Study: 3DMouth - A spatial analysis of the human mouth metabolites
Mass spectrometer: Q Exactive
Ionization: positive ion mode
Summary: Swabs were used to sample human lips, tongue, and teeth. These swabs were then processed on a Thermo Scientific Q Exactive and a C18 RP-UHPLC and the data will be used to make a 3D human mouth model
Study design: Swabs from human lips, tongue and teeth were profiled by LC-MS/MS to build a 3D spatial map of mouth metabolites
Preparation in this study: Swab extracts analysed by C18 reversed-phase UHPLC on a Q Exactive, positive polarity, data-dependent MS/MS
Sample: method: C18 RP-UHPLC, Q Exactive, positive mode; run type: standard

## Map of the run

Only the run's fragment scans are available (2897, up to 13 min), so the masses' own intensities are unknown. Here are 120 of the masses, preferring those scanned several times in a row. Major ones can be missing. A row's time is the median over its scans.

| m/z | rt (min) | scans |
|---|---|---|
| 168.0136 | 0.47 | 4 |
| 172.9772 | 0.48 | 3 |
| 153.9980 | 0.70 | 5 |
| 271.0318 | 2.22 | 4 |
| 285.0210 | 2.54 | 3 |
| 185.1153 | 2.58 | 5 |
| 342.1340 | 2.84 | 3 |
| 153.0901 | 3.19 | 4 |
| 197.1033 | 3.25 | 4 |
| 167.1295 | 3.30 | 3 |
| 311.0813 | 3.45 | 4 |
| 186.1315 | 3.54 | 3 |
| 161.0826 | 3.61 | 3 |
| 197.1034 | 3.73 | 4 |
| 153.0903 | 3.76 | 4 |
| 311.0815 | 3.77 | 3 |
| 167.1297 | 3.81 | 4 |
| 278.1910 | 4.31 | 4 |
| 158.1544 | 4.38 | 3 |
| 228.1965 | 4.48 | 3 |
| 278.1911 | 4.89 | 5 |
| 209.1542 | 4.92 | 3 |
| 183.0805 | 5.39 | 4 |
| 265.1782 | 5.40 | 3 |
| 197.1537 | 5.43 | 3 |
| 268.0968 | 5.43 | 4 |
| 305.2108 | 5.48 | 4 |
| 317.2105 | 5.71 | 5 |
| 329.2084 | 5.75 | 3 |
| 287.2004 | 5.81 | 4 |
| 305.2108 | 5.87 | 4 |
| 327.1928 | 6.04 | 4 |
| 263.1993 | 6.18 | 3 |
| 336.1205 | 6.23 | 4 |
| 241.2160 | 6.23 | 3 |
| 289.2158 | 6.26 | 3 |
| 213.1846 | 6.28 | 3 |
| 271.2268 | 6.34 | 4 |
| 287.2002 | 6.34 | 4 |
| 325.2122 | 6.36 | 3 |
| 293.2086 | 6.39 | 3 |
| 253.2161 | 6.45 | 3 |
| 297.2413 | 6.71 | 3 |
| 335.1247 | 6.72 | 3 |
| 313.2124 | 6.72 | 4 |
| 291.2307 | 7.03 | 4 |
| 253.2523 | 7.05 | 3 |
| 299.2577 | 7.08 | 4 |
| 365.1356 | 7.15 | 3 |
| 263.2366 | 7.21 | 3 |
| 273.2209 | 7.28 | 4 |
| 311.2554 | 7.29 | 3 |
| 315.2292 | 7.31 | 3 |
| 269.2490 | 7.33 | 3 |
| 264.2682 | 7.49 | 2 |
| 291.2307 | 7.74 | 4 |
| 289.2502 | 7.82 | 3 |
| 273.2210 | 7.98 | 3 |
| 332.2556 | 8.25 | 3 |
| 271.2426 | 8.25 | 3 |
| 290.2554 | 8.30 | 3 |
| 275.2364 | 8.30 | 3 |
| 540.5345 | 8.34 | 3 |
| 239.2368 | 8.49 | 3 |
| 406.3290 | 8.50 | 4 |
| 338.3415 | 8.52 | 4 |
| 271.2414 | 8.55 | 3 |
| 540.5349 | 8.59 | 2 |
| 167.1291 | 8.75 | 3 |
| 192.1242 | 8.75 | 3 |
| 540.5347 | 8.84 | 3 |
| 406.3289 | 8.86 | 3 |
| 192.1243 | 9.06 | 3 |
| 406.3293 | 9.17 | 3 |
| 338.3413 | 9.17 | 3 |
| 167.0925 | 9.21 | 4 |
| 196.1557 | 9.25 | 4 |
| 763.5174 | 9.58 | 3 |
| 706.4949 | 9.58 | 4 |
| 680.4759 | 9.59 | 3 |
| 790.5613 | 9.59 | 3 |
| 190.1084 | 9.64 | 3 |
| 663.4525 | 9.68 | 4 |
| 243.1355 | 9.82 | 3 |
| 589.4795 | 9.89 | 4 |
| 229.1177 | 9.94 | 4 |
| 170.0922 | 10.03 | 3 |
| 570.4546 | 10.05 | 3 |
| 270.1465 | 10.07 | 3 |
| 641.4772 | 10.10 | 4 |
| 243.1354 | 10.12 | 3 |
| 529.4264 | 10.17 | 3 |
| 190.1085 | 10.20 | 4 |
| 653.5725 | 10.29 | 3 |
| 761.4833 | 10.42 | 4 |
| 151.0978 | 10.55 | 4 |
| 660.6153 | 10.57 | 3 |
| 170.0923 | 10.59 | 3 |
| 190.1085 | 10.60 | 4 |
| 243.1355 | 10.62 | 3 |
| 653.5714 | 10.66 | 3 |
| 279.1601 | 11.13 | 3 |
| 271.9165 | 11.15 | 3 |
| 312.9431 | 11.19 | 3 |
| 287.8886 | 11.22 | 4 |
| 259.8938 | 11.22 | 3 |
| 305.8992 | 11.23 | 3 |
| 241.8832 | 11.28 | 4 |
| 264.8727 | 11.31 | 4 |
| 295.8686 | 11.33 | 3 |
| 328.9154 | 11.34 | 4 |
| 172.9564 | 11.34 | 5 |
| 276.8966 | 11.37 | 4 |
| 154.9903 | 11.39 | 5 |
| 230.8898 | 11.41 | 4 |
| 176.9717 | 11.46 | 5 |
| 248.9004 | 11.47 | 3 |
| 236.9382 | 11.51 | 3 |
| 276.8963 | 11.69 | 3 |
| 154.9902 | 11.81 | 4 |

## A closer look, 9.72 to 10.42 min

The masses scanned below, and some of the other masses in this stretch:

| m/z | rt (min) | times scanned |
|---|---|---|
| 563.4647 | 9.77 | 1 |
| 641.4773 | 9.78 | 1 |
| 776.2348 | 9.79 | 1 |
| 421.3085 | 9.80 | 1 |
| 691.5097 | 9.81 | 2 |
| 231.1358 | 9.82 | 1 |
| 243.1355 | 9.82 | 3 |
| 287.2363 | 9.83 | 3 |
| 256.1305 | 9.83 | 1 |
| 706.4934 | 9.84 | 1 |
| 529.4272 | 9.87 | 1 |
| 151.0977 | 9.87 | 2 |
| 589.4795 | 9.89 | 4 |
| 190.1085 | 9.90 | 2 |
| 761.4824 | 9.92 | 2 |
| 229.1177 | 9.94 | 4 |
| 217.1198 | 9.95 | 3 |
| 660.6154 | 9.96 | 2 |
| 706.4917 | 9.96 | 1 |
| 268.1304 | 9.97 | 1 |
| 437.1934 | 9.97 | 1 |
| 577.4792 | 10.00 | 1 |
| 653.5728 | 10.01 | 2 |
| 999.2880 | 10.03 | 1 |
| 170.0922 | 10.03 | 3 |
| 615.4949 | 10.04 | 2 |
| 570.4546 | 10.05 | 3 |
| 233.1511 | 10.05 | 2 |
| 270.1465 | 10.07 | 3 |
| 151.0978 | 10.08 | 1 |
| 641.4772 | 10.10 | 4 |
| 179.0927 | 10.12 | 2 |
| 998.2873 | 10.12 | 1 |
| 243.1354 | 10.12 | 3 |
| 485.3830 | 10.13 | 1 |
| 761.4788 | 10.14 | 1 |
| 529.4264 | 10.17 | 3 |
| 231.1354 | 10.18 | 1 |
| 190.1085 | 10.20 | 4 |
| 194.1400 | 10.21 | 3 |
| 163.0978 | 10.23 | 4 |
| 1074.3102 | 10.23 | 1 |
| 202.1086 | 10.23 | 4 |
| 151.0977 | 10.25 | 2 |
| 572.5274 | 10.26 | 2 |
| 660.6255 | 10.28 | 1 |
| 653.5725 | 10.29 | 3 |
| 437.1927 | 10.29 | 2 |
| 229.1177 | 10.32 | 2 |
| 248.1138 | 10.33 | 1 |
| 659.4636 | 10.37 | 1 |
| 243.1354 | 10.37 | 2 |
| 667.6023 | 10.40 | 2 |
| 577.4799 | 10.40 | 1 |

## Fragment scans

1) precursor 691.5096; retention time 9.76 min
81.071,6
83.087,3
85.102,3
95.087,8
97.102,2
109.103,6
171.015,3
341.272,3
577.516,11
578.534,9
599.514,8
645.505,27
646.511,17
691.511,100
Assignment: Ion formula probably C36H71N2O10+. Estimated probability 0.51.
Peaks:
- 81.071: C6H9+
- 83.087: C6H11+
- 85.102: C6H13+
- 97.102: C7H13+
- 341.272: C23H35NO+•
- 577.516: C32H69N2O6+ loss of C4H2O4
- 645.505: C35H69N2O8+ loss of CH2O2
- 691.511: precursor

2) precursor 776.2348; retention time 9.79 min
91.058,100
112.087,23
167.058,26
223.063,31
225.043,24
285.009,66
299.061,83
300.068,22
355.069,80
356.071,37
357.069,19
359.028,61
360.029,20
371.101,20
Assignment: Likely siloxane background ion. Estimated probability 0.95.

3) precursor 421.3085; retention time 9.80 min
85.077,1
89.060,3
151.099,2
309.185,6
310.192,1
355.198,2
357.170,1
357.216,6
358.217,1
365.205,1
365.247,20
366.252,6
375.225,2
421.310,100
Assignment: Mass differences fit C4H8 to 365.247. Low-mass fragments fit 89.060 C4H9O2+, 85.077 C4H9N2+. Often a marker: 89.060 (polyethylene glycol unit); isomers are possible.

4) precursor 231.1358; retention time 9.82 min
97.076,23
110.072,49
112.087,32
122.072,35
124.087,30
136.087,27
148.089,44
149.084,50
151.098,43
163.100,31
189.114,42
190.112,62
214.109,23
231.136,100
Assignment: The ion is C11H15N6+. This ion alone may not settle the call. Estimated probability 0.91.
Peaks:
- 97.076: C5H9N2+ loss of C6H6N4
- 110.072: C5H8N3+ loss of C6H7N3
- 112.087: C5H10N3+ loss of C6H5N3
- 122.072: C6H8N3+ loss of C5H7N3
- 124.087: C6H10N3+ loss of C5H5N3
- 136.087: C7H10N3+ loss of C4H5N3
- 151.098: C7H11N4+ loss of C4H4N2
- 189.114: C10H13N4+ loss of CH2N2
- 214.109: C11H12N5+ loss of NH3
- 231.136: precursor

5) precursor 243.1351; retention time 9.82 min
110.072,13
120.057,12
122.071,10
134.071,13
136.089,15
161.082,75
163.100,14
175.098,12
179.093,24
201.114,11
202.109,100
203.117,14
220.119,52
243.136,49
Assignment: The ion is C12H15N6+. This ion alone may not settle the call. Estimated probability 0.97.
Peaks:
- 110.072: C5H8N3+ loss of C7H7N3
- 122.071: C6H8N3+ loss of C6H7N3
- 134.071: C7H8N3+ loss of C5H7N3
- 161.082: C8H9N4+ loss of C4H6N2
- 175.098: C9H11N4+ loss of C3H4N2
- 201.114: C11H13N4+ loss of CH2N2
- 202.109: C10H12N5+ loss of C2H3N
- 203.117: C10H13N5+•
- 243.136: precursor

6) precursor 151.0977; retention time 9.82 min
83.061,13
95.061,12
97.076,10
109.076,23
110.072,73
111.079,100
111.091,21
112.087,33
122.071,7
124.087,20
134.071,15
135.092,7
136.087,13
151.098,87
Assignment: The ion is C7H11N4+. Estimated probability 0.99.
Peaks:
- 83.061: C4H7N2+ loss of C3H4N2
- 95.061: C5H7N2+ loss of C2H4N2
- 97.076: C5H9N2+ loss of C2H2N2
- 109.076: C6H9N2+ loss of CH2N2
- 110.072: C5H8N3+ loss of C2H3N
- 111.091: C6H11N2+ loss of CN2
- 112.087: C5H10N3+ loss of C2HN
- 122.071: C6H8N3+ loss of CH3N
- 124.087: C6H10N3+ loss of HCN
- 134.071: C7H8N3+ loss of NH3
- 151.098: precursor

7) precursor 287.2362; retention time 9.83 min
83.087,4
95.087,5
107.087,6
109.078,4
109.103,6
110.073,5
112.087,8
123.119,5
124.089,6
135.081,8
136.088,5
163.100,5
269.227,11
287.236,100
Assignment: The ion is C20H31O+.

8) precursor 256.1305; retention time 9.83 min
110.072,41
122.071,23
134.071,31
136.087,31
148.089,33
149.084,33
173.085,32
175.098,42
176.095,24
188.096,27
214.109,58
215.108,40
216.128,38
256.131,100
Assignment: Low-mass fragments fit 136.087 C7H10N3+, 134.071 C7H8N3+, 122.071 C6H8N3+, 110.072 C5H8N3+. Often a marker: 110.072 (histidine immonium); isomers are possible.

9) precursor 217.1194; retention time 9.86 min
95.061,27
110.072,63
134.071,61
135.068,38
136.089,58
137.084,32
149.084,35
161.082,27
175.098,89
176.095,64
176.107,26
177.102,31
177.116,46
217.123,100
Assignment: Low-mass fragments fit 134.071 C7H8N3+, 110.072 C5H8N3+, 95.061 C5H7N2+. Often a marker: 110.072 (histidine immonium); isomers are possible.

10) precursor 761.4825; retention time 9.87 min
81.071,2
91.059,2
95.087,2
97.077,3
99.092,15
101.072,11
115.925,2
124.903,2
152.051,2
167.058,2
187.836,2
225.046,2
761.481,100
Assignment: Low-mass fragments fit 99.092 C5H11N2+, 97.077 C5H9N2+.

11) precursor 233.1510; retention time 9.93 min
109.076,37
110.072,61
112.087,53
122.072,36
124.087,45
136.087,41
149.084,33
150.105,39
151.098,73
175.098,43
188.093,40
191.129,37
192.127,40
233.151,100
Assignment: The ion is C11H17N6+. This ion alone may not settle the call. Estimated probability 0.94.
Peaks:
- 109.076: C6H9N2+ loss of C5H8N4
- 110.072: C5H8N3+ loss of C6H9N3
- 112.087: C5H10N3+ loss of C6H7N3
- 122.072: C6H8N3+ loss of C5H9N3
- 124.087: C6H10N3+ loss of C5H7N3
- 136.087: C7H10N3+ loss of C4H7N3
- 151.098: C7H11N4+ loss of C4H6N2
- 175.098: C9H11N4+ loss of C2H6N2
- 188.093: C9H10N5+ loss of C2H7N
- 191.129: C10H15N4+ loss of CH2N2
- 233.151: precursor

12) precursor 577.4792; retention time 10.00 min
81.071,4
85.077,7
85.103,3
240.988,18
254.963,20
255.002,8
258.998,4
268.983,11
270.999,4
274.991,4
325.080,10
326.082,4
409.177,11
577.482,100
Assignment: Low-mass fragments fit 85.077 C4H9N2+.

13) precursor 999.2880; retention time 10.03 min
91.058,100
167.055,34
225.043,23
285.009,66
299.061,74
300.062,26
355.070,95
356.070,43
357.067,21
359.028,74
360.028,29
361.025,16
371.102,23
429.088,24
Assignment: Likely siloxane background ion. Estimated probability 0.95.

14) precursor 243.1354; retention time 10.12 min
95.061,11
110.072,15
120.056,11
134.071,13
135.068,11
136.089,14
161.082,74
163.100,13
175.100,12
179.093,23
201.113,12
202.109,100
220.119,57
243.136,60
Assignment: The ion is C12H15N6+. This ion alone may not settle the call. Estimated probability 0.97.
Peaks:
- 95.061: C5H7N2+ loss of C7H8N4
- 110.072: C5H8N3+ loss of C7H7N3
- 120.056: C6H6N3+ loss of C6H9N3
- 134.071: C7H8N3+ loss of C5H7N3
- 161.082: C8H9N4+ loss of C4H6N2
- 201.113: C11H13N4+ loss of CH2N2
- 202.109: C10H12N5+ loss of C2H3N
- 243.136: precursor

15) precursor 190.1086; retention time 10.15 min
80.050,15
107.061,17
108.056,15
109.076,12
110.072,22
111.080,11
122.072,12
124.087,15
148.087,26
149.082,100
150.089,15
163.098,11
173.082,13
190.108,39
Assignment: The ion is C9H12N5+. Estimated probability 0.97.
Peaks:
- 80.050: C5H6N+ loss of C4H6N4
- 107.061: C6H7N2+ loss of C3H5N3
- 108.056: C5H6N3+ loss of C4H6N2
- 109.076: C6H9N2+ loss of C3H3N3
- 110.072: C5H8N3+ loss of C4H4N2
- 122.072: C6H8N3+ loss of C3H4N2
- 124.087: C6H10N3+ loss of C3H2N2
- 148.087: C8H10N3+ loss of CH2N2
- 149.082: C7H9N4+ loss of C2H3N
- 163.098: C8H11N4+ loss of HCN
- 173.082: C9H9N4+ loss of NH3
- 190.108: precursor

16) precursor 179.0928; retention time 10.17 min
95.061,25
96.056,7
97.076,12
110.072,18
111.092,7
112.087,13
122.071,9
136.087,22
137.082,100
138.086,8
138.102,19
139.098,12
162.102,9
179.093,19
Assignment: The ion is C8H11N4O+. Estimated probability 0.96.
Peaks:
- 95.061: C5H7N2+ loss of C3H4N2O
- 96.056: C4H6N3+ loss of C4H5NO
- 97.076: C5H9N2+ loss of C3H2N2O
- 110.072: C5H8N3+ loss of C3H3NO
- 111.092: C6H11N2+ loss of C2N2O
- 112.087: C5H10N3+ loss of C3HNO
- 122.071: C6H8N3+ loss of C2H3NO
- 136.087: C7H10N3+ loss of HNCO
- 137.082: C6H9N4+ loss of C2H2O
- 179.093: precursor

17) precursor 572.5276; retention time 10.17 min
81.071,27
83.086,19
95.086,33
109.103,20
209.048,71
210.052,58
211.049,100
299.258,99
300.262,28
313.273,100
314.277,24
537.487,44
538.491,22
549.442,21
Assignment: Low-mass fragments fit 95.086 C7H11+, 83.086 C6H11+.

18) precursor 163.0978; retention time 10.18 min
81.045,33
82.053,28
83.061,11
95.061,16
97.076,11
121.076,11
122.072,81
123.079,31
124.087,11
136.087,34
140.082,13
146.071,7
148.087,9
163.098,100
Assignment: The ion is C8H11N4+. Estimated probability 1.00.
Peaks:
- 81.045: C4H5N2+ loss of C4H6N2
- 83.061: C4H7N2+ loss of C4H4N2
- 95.061: C5H7N2+ loss of C3H4N2
- 97.076: C5H9N2+ loss of C3H2N2
- 121.076: C7H9N2+ loss of CH2N2
- 122.072: C6H8N3+ loss of C2H3N
- 123.079: C6H9N3+•
- 124.087: C6H10N3+ loss of C2HN
- 136.087: C7H10N3+ loss of HCN
- 146.071: C8H8N3+ loss of NH3
- 163.098: precursor

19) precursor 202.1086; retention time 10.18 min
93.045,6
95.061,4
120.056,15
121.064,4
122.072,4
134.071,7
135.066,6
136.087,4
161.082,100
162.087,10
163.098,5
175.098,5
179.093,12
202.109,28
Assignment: The ion is C10H12N5+. Estimated probability 0.99.
Peaks:
- 93.045: C5H5N2+ loss of C5H7N3
- 120.056: C6H6N3+ loss of C4H6N2
- 134.071: C7H8N3+ loss of C3H4N2
- 135.066: C6H7N4+ loss of C4H5N
- 136.087: C7H10N3+ loss of C3H2N2
- 161.082: C8H9N4+ loss of C2H3N
- 163.098: C8H11N4+ loss of C2HN
- 175.098: C9H11N4+ loss of HCN
- 202.109: precursor

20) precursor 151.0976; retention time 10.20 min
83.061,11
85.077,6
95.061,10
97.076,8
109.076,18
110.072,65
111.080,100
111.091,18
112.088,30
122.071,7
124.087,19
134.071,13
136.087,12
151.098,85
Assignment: The ion is C7H11N4+. Estimated probability 0.99.
Peaks:
- 83.061: C4H7N2+ loss of C3H4N2
- 85.077: C4H9N2+ loss of C3H2N2
- 95.061: C5H7N2+ loss of C2H4N2
- 97.076: C5H9N2+ loss of C2H2N2
- 109.076: C6H9N2+ loss of CH2N2
- 110.072: C5H8N3+ loss of C2H3N
- 111.091: C6H11N2+ loss of CN2
- 112.088: C5H10N3+ loss of C2HN
- 122.071: C6H8N3+ loss of CH3N
- 124.087: C6H10N3+ loss of HCN
- 134.071: C7H8N3+ loss of NH3
- 151.098: precursor

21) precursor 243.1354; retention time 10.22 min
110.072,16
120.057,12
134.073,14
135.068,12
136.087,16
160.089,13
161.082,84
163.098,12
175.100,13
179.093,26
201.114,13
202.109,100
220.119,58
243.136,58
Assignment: The ion is C12H15N6+. This ion alone may not settle the call. Estimated probability 0.97.
Peaks:
- 110.072: C5H8N3+ loss of C7H7N3
- 136.087: C7H10N3+ loss of C5H5N3
- 161.082: C8H9N4+ loss of C4H6N2
- 163.098: C8H11N4+ loss of C4H4N2
- 201.114: C11H13N4+ loss of CH2N2
- 202.109: C10H12N5+ loss of C2H3N
- 243.136: precursor

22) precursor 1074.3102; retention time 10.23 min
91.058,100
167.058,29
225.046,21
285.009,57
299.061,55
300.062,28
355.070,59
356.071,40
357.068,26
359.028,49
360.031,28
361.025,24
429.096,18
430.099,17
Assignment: Likely siloxane background ion. Estimated probability 0.95.

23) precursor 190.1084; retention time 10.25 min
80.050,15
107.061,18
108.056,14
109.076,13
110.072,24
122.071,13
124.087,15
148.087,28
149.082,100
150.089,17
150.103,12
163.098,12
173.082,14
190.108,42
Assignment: The ion is C9H12N5+. Estimated probability 0.97.
Peaks:
- 80.050: C5H6N+ loss of C4H6N4
- 107.061: C6H7N2+ loss of C3H5N3
- 108.056: C5H6N3+ loss of C4H6N2
- 109.076: C6H9N2+ loss of C3H3N3
- 110.072: C5H8N3+ loss of C4H4N2
- 122.071: C6H8N3+ loss of C3H4N2
- 124.087: C6H10N3+ loss of C3H2N2
- 148.087: C8H10N3+ loss of CH2N2
- 149.082: C7H9N4+ loss of C2H3N
- 150.103: C8H12N3+ loss of CN2
- 163.098: C8H11N4+ loss of HCN
- 173.082: C9H9N4+ loss of NH3
- 190.108: precursor

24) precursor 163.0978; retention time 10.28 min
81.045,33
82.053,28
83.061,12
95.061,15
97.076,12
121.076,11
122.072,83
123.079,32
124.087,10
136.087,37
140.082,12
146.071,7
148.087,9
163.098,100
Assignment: The ion is C8H11N4+. Estimated probability 1.00.
Peaks:
- 81.045: C4H5N2+ loss of C4H6N2
- 83.061: C4H7N2+ loss of C4H4N2
- 95.061: C5H7N2+ loss of C3H4N2
- 97.076: C5H9N2+ loss of C3H2N2
- 121.076: C7H9N2+ loss of CH2N2
- 122.072: C6H8N3+ loss of C2H3N
- 123.079: C6H9N3+•
- 124.087: C6H10N3+ loss of C2HN
- 136.087: C7H10N3+ loss of HCN
- 146.071: C8H8N3+ loss of NH3
- 163.098: precursor

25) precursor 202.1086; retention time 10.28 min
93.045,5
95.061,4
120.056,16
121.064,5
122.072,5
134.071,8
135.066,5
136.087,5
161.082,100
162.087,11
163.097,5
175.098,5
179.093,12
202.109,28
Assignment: The ion is C10H12N5+. Estimated probability 0.99.
Peaks:
- 93.045: C5H5N2+ loss of C5H7N3
- 95.061: C5H7N2+ loss of C5H5N3
- 120.056: C6H6N3+ loss of C4H6N2
- 122.072: C6H8N3+ loss of C4H4N2
- 134.071: C7H8N3+ loss of C3H4N2
- 135.066: C6H7N4+ loss of C4H5N
- 136.087: C7H10N3+ loss of C3H2N2
- 161.082: C8H9N4+ loss of C2H3N
- 163.097: C8H11N4+ loss of C2HN
- 175.098: C9H11N4+ loss of HCN
- 202.109: precursor

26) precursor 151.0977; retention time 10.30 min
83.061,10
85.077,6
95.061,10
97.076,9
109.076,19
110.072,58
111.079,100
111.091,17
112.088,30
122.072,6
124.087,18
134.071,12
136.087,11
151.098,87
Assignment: The ion is C7H11N4+. Estimated probability 0.99.
Peaks:
- 83.061: C4H7N2+ loss of C3H4N2
- 85.077: C4H9N2+ loss of C3H2N2
- 95.061: C5H7N2+ loss of C2H4N2
- 97.076: C5H9N2+ loss of C2H2N2
- 109.076: C6H9N2+ loss of CH2N2
- 110.072: C5H8N3+ loss of C2H3N
- 111.091: C6H11N2+ loss of CN2
- 112.088: C5H10N3+ loss of C2HN
- 122.072: C6H8N3+ loss of CH3N
- 124.087: C6H10N3+ loss of HCN
- 134.071: C7H8N3+ loss of NH3
- 151.098: precursor

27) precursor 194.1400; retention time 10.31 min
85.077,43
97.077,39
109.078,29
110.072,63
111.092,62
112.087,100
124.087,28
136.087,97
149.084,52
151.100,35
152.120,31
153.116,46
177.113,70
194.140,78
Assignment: The ion is C9H16N5+. Estimated probability 0.99.
Peaks:
- 85.077: C4H9N2+ loss of C5H7N3
- 97.077: C5H9N2+ loss of C4H7N3
- 110.072: C5H8N3+ loss of C4H8N2
- 111.092: C6H11N2+ loss of C3H5N3
- 112.087: C5H10N3+ loss of C4H6N2
- 124.087: C6H10N3+ loss of C3H6N2
- 136.087: C7H10N3+ loss of C2H6N2
- 194.140: precursor

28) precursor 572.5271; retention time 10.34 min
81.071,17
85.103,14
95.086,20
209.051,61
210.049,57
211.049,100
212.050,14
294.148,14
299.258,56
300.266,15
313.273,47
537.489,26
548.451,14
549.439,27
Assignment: Level 4: C34H70NO5+.
Peaks:
- 81.071: C6H9+
- 95.086: C7H11+
- 537.489: C34H65O4+ loss of H2O + NH3

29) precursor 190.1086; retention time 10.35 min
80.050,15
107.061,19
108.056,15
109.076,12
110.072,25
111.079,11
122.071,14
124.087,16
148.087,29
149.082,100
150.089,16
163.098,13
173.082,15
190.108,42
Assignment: The ion is C9H12N5+. Estimated probability 0.97.
Peaks:
- 80.050: C5H6N+ loss of C4H6N4
- 107.061: C6H7N2+ loss of C3H5N3
- 108.056: C5H6N3+ loss of C4H6N2
- 109.076: C6H9N2+ loss of C3H3N3
- 110.072: C5H8N3+ loss of C4H4N2
- 122.071: C6H8N3+ loss of C3H4N2
- 124.087: C6H10N3+ loss of C3H2N2
- 148.087: C8H10N3+ loss of CH2N2
- 149.082: C7H9N4+ loss of C2H3N
- 163.098: C8H11N4+ loss of HCN
- 173.082: C9H9N4+ loss of NH3
- 190.108: precursor

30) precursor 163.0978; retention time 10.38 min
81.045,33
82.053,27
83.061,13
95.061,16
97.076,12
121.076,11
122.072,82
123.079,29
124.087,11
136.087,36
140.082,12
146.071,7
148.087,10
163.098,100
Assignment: The ion is C8H11N4+. Estimated probability 1.00.
Peaks:
- 81.045: C4H5N2+ loss of C4H6N2
- 83.061: C4H7N2+ loss of C4H4N2
- 95.061: C5H7N2+ loss of C3H4N2
- 97.076: C5H9N2+ loss of C3H2N2
- 121.076: C7H9N2+ loss of CH2N2
- 122.072: C6H8N3+ loss of C2H3N
- 123.079: C6H9N3+•
- 124.087: C6H10N3+ loss of C2HN
- 136.087: C7H10N3+ loss of HCN
- 146.071: C8H8N3+ loss of NH3
- 163.098: precursor

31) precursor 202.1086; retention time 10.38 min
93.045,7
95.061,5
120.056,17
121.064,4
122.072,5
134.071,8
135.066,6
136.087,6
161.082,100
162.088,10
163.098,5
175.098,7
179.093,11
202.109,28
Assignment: The ion is C10H12N5+. Estimated probability 0.99.
Peaks:
- 93.045: C5H5N2+ loss of C5H7N3
- 95.061: C5H7N2+ loss of C5H5N3
- 120.056: C6H6N3+ loss of C4H6N2
- 122.072: C6H8N3+ loss of C4H4N2
- 134.071: C7H8N3+ loss of C3H4N2
- 135.066: C6H7N4+ loss of C4H5N
- 136.087: C7H10N3+ loss of C3H2N2
- 161.082: C8H9N4+ loss of C2H3N
- 163.098: C8H11N4+ loss of C2HN
- 175.098: C9H11N4+ loss of HCN
- 202.109: precursor

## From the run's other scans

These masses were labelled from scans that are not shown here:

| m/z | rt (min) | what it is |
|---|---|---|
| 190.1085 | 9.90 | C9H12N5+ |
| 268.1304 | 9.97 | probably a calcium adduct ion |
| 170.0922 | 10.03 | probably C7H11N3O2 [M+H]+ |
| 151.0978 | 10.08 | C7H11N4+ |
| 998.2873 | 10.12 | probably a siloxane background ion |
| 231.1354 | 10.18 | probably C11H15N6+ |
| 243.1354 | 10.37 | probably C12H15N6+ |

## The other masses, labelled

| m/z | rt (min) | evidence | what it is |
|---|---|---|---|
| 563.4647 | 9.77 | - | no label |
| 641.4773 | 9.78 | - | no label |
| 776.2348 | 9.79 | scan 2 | probably a siloxane background ion |
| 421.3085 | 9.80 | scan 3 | no label |
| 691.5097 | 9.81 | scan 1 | tentatively C36H71N2O10+ |
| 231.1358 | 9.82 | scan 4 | probably C11H15N6+ |
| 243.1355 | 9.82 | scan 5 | probably C12H15N6+ |
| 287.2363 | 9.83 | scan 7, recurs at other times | probably C20H31O+ (perhaps background, or a peak's tail) |
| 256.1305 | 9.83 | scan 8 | no label |
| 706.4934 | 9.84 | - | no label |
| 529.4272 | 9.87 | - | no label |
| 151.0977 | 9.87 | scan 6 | C7H11N4+ |
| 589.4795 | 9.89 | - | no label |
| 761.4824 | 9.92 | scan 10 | no label |
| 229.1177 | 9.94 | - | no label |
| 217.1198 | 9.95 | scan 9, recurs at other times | no label (perhaps background, or a peak's tail) |
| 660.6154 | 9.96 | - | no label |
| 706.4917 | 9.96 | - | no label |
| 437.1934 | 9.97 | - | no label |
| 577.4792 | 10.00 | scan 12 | no label |
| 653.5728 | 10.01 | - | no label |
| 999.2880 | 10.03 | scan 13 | probably a siloxane background ion |
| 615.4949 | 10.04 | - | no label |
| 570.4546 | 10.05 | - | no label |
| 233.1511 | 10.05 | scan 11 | probably C11H17N6+ |
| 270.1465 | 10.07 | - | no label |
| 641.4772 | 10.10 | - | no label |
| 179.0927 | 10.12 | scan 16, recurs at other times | C8H11N4O+ (perhaps background, or a peak's tail) |
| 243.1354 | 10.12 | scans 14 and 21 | probably C12H15N6+ |
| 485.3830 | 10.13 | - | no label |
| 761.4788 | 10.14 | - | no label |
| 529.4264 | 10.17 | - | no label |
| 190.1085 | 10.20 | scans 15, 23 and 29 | C9H12N5+ |
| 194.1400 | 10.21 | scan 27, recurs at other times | C9H16N5+ (perhaps background, or a peak's tail) |
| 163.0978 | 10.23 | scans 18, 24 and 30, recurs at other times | C8H11N4+ (perhaps background, or a peak's tail) |
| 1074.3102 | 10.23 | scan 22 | probably a siloxane background ion |
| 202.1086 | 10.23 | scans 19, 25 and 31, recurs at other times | C10H12N5+ (perhaps background, or a peak's tail) |
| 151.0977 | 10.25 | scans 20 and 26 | C7H11N4+ |
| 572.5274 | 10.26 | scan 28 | C34H70NO5+ |
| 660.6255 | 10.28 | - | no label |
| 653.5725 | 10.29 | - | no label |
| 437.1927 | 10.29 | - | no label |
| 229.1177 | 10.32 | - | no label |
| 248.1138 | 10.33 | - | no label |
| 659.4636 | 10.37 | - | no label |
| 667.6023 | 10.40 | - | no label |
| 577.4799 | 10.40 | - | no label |